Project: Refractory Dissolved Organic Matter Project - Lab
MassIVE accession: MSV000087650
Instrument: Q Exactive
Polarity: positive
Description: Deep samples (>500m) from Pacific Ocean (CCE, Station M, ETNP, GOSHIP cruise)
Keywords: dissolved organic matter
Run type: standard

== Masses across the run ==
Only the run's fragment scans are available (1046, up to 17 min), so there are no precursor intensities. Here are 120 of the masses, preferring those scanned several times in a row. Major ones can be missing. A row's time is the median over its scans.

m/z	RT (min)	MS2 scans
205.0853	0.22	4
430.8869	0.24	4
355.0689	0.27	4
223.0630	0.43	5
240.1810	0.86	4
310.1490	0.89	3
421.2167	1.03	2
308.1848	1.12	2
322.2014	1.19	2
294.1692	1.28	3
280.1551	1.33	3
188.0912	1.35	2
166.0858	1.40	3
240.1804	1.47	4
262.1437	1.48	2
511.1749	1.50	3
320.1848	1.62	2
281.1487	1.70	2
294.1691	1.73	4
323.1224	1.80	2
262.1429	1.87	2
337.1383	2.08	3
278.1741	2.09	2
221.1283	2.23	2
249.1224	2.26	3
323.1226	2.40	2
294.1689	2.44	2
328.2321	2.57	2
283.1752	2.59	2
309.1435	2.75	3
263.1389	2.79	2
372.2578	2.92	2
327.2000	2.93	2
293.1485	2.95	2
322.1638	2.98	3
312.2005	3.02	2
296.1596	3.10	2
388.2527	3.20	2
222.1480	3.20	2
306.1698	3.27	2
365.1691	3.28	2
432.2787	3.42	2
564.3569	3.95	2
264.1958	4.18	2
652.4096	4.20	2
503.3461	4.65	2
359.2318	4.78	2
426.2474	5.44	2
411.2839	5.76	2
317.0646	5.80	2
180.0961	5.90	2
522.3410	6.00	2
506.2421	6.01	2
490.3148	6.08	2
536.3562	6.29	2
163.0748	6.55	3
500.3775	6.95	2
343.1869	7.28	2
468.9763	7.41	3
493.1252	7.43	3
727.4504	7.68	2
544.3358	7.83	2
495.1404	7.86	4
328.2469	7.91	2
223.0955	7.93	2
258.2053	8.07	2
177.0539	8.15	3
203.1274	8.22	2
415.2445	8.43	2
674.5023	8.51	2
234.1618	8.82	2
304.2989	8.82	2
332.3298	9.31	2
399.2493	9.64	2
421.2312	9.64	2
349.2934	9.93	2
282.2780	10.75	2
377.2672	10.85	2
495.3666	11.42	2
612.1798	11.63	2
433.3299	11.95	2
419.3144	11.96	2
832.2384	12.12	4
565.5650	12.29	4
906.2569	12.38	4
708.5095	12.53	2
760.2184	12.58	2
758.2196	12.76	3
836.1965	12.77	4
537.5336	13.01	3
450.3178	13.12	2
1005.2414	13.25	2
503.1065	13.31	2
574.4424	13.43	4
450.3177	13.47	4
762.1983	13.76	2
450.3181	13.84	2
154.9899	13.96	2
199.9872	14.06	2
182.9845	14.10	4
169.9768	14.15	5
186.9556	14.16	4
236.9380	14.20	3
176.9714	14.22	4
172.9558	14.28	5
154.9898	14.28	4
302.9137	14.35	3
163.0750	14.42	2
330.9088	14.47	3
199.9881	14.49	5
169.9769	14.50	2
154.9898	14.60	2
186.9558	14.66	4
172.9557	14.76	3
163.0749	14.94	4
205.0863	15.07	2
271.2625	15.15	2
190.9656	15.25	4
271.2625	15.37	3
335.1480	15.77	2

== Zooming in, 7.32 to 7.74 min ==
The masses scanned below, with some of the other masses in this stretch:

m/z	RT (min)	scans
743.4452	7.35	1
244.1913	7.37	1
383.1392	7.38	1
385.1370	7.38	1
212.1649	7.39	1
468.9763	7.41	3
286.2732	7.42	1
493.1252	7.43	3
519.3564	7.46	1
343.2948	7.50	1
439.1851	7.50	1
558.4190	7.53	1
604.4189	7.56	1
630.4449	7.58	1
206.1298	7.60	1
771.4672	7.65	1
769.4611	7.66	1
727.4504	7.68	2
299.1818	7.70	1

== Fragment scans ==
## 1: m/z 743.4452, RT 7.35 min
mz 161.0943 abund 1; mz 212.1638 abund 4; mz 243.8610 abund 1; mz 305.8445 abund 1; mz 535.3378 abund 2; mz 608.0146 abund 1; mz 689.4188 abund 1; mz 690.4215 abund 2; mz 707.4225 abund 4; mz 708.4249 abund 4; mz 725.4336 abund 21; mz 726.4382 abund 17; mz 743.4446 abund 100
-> Best ion formula, uncertain: C41H63N2O10+.
Fragment ions:
743.4446 C41H63N2O10+ (precursor)
726.4382 C41H62N2O9+•
725.4336 C41H61N2O9+ (H2O lost)
707.4225 C41H59N2O8+ (2 H2O lost)
535.3378 C34H47O5+
212.1638 C12H22NO2+
161.0943 C11H13O+

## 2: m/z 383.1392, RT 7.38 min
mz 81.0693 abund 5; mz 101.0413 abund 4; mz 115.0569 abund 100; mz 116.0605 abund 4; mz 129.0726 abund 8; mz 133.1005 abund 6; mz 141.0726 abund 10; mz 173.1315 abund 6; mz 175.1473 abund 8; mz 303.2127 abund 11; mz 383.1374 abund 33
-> Low-mass fragments fit 173.1315 C13H17+, 133.1005 C10H13+.

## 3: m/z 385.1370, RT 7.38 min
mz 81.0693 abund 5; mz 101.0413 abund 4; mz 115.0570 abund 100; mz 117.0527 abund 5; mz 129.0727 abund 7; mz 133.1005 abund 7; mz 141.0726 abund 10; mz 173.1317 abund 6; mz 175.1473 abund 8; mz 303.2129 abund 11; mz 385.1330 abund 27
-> Formula candidates: C23H26ClOS+ 0.09. Low-mass fragments fit 173.1317 C13H17+, 133.1005 C10H13+, 81.0693 C6H9+.

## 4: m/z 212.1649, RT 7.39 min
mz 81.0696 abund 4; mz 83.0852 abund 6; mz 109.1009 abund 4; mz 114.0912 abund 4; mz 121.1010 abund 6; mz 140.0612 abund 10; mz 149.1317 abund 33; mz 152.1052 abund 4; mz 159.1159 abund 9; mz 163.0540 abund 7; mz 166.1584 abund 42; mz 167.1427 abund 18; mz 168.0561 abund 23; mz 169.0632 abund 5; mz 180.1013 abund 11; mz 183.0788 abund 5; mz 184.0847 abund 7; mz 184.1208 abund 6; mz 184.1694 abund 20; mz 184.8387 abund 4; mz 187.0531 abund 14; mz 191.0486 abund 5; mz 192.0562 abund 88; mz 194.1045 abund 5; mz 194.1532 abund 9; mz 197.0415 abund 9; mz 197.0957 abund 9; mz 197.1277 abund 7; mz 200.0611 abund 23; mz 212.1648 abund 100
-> Best ion formula, uncertain: C12H22NO2+.

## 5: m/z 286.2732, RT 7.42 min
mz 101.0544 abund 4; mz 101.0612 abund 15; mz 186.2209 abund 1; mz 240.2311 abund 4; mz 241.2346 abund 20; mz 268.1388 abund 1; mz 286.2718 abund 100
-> C17H36NO2+; most likely C17H35NO2 as [M+H]+. No structure assigned.

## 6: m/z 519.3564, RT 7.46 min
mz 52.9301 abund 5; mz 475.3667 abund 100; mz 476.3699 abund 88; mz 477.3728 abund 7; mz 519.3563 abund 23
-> Best ion formula, uncertain: C33H47N2O3+. A better scan would help confirm this.
Fragment ions:
519.3563 C33H47N2O3+ (precursor)
475.3667 C32H47N2O+ (CO2 lost)

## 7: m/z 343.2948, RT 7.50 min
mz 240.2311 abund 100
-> Ion formula C19H39N2O3+; adduct and structure open. Class: Carboxylic acids and derivatives. A better scan would help confirm this.
Fragment ions:
240.2311 C15H30NO+

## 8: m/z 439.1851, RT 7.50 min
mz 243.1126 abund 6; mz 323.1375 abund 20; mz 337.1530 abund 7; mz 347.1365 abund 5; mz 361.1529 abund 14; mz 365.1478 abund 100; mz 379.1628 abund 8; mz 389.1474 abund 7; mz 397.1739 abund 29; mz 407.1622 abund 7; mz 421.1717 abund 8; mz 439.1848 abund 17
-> C24H27N2O6+; most likely C24H26N2O6 as [M+H]+. No structure assigned.
Fragment ions:
439.1848 C24H27N2O6+ (precursor)
421.1717 C24H25N2O5+ (H2O lost)
397.1739 C22H25N2O5+ (C2H2O lost)
389.1474 C23H21N2O4+
379.1628 C22H23N2O4+ (C2H4O2 lost)
365.1478 C21H21N2O4+ (C3H6O2 lost)
361.1529 C22H21N2O3+ (C2H6O3 lost)
347.1365 C21H19N2O3+ (C3H8O3 lost)
337.1530 C20H21N2O3+
323.1375 C19H19N2O3+

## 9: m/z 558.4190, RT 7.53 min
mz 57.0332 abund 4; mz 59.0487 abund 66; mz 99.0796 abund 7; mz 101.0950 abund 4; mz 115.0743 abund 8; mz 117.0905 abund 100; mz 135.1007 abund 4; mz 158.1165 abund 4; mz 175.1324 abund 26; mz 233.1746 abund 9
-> [M+NH4]+ of C27H56O10: PPG (9), CC(O)COC(C)COC(C)COC(C)COC(C)COC(C)COC(C)COC(C)COC(C)CO.
Chance of each structure for C27H56O10 [M+NH4]+:
0.94 PPG (9), CC(O)COC(C)COC(C)COC(C)COC(C)COC(C)COC(C)COC(C)COC(C)CO
0.06 not listed
Fragment ions:
175.1324 C9H19O3+
158.1165 C8H16NO2+
135.1007 C6H15O3+
117.0905 C6H13O2+
115.0743 C6H11O2+
101.0950 C6H13O+
99.0796 C6H11O+
59.0487 C3H7O+
57.0332 C3H5O+

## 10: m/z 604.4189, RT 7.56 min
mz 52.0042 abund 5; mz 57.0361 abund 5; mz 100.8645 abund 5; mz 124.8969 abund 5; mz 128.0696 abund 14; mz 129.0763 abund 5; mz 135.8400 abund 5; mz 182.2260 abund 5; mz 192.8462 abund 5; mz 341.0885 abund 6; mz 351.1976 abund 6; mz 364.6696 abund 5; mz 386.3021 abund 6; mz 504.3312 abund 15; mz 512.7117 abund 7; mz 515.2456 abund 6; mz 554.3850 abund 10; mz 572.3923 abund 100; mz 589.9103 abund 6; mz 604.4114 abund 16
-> Formula candidates: C35H58NO7+ 0.21. Neutral losses: CH4O to 572.3923. Low-mass fragments fit 128.0696 C6H10NO2+.

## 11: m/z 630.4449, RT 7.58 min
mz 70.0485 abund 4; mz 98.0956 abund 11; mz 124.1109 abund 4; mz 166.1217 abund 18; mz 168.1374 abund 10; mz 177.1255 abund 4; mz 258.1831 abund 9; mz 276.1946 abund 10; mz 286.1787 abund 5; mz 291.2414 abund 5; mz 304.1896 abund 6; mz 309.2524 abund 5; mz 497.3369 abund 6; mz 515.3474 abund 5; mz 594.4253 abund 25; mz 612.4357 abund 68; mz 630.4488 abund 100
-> Formula candidates: C36H60N3O6+ 0.83. Top candidate: [M+H]+ of C36H59N3O6. If C36H60N3O6+: fragments: 612.4357 C36H58N3O5+, 594.4253 C36H56N3O4+, 309.2524 C18H33N2O2+, 304.1896 C18H26NO3+, 291.2414 C18H31N2O+, 286.1787 C18H24NO2+, 276.1946 C17H26NO2+, 258.1831 C17H24NO+, 177.1255 C12H17O+, 168.1374 C10H18NO+, 166.1217 C10H16NO+, 124.1109 C8H14N+, 98.0956 C6H12N+.

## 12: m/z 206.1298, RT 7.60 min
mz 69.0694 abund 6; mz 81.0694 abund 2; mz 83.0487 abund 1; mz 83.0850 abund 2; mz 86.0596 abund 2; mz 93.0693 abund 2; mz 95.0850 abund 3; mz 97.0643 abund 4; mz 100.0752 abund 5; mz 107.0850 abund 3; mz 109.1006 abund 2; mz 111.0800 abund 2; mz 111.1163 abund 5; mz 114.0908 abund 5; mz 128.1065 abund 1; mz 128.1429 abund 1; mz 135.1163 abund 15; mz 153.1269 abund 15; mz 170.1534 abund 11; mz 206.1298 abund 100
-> Best ion formula, uncertain: C10H21ClNO+.
Fragment ions:
206.1298 C10H21ClNO+ (precursor)
170.1534 C10H20NO+ (HCl lost)
128.1429 C8H18N+ (C2H3ClO lost)
128.1065 C7H14NO+ (C3H7Cl lost)
114.0908 C6H12NO+ (C4H9Cl lost)
111.1163 C8H15+ (C2H6ClNO lost)
111.0800 C7H11O+
109.1006 C8H13+
107.0850 C8H11+
100.0752 C5H10NO+
97.0643 C6H9O+
95.0850 C7H11+
93.0693 C7H9+
86.0596 C4H8NO+
83.0850 C6H11+
83.0487 C5H7O+
81.0694 C6H9+
69.0694 C5H9+

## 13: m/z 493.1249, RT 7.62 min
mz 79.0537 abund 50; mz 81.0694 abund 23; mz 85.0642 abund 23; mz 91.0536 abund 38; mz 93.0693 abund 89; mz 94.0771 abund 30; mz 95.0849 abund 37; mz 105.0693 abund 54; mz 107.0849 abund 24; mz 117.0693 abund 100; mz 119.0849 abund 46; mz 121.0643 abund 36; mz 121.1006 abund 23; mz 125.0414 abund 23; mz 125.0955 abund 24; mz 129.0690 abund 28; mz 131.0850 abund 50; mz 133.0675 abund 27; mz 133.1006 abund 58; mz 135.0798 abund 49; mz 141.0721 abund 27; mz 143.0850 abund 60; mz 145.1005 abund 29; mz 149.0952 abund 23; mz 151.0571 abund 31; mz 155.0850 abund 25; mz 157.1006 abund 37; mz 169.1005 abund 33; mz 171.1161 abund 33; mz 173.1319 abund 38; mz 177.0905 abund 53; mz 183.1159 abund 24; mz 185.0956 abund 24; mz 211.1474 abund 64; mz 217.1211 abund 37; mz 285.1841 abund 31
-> Formula candidates: C30H21O7+ 0.12; C22H25N2O9S+ 0.08. Low-mass fragments fit 173.1319 C13H17+, 171.1161 C13H15+, 169.1005 C13H13+, 157.1006 C12H13+, 155.0850 C12H11+, 149.0952 C10H13O+, 145.1005 C11H13+, 143.0850 C11H11+, 135.0798 C9H11O+, 133.1006 C10H13+, 131.0850 C10H11+, 129.0690 C10H9+, 125.0955 C8H13O+, 121.1006 C9H13+, 121.0643 C8H9O+, 119.0849 C9H11+, 117.0693 C9H9+, 107.0849 C8H11+, 105.0693 C8H9+, 95.0849 C7H11+, 93.0693 C7H9+, 91.0536 C7H7+, 85.0642 C5H9O+, 81.0694 C6H9+, 79.0537 C6H7+.

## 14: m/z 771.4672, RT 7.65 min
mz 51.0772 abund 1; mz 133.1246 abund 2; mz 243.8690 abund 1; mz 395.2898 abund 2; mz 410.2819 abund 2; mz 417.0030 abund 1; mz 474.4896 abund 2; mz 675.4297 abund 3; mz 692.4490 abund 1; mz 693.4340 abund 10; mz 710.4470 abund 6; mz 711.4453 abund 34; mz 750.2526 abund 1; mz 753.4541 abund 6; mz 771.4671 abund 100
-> Neutral losses: H2O to 753.4541, C2H4O2 to 711.4453.

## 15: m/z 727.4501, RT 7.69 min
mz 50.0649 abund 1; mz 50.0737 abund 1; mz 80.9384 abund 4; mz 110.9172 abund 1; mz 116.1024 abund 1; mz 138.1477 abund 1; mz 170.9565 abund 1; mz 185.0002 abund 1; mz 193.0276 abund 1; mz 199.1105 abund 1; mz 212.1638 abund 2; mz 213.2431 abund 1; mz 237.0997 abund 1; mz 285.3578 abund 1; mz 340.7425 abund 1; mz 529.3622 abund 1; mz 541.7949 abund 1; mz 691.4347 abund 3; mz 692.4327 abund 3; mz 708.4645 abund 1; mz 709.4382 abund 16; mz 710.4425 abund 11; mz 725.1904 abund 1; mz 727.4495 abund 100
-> C41H63N2O9+; most likely C41H62N2O9 as [M+H]+. No structure assigned. A better scan would help confirm this.
Fragment ions:
727.4495 C41H63N2O9+ (precursor)
709.4382 C41H61N2O8+ (H2O lost)
692.4327 C41H60N2O7+•
529.3622 C31H49N2O5+
212.1638 C12H22NO2+
199.1105 C14H15O+

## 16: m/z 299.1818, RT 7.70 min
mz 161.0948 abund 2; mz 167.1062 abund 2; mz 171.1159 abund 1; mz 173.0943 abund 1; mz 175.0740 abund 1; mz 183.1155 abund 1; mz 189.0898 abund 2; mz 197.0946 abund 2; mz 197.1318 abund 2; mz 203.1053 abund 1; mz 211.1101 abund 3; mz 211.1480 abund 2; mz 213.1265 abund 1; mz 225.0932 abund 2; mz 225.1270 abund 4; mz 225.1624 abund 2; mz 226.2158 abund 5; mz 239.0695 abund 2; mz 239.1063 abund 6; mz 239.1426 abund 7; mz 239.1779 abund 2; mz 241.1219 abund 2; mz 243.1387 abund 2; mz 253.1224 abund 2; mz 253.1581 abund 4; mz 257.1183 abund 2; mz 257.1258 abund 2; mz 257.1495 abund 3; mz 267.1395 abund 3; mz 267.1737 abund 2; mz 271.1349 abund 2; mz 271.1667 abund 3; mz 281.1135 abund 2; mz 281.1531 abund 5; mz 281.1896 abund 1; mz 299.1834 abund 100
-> Probably not a sample metabolite as such: calcium adduct ion, CaC14H31N2S+.

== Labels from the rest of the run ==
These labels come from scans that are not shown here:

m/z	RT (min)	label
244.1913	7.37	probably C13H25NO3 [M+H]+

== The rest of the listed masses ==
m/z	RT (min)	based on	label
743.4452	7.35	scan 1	tentatively C41H63N2O10+
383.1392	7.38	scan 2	unlabelled
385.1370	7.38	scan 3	unlabelled
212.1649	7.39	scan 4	tentatively C12H22NO2+
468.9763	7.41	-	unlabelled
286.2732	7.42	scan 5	probably C17H35NO2 [M+H]+
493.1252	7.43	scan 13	unlabelled
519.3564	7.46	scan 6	tentatively C33H47N2O3+
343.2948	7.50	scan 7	probably C19H39N2O3+
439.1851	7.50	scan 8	probably C24H26N2O6 [M+H]+
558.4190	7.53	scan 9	PPG (9), C27H56O10 [M+NH4]+, usually a lab contaminant
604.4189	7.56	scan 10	unlabelled
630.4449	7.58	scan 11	unlabelled
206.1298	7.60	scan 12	tentatively C10H21ClNO+
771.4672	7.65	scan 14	unlabelled
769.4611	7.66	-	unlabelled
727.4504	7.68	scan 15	probably C41H62N2O9 [M+H]+
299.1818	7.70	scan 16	probably a calcium adduct ion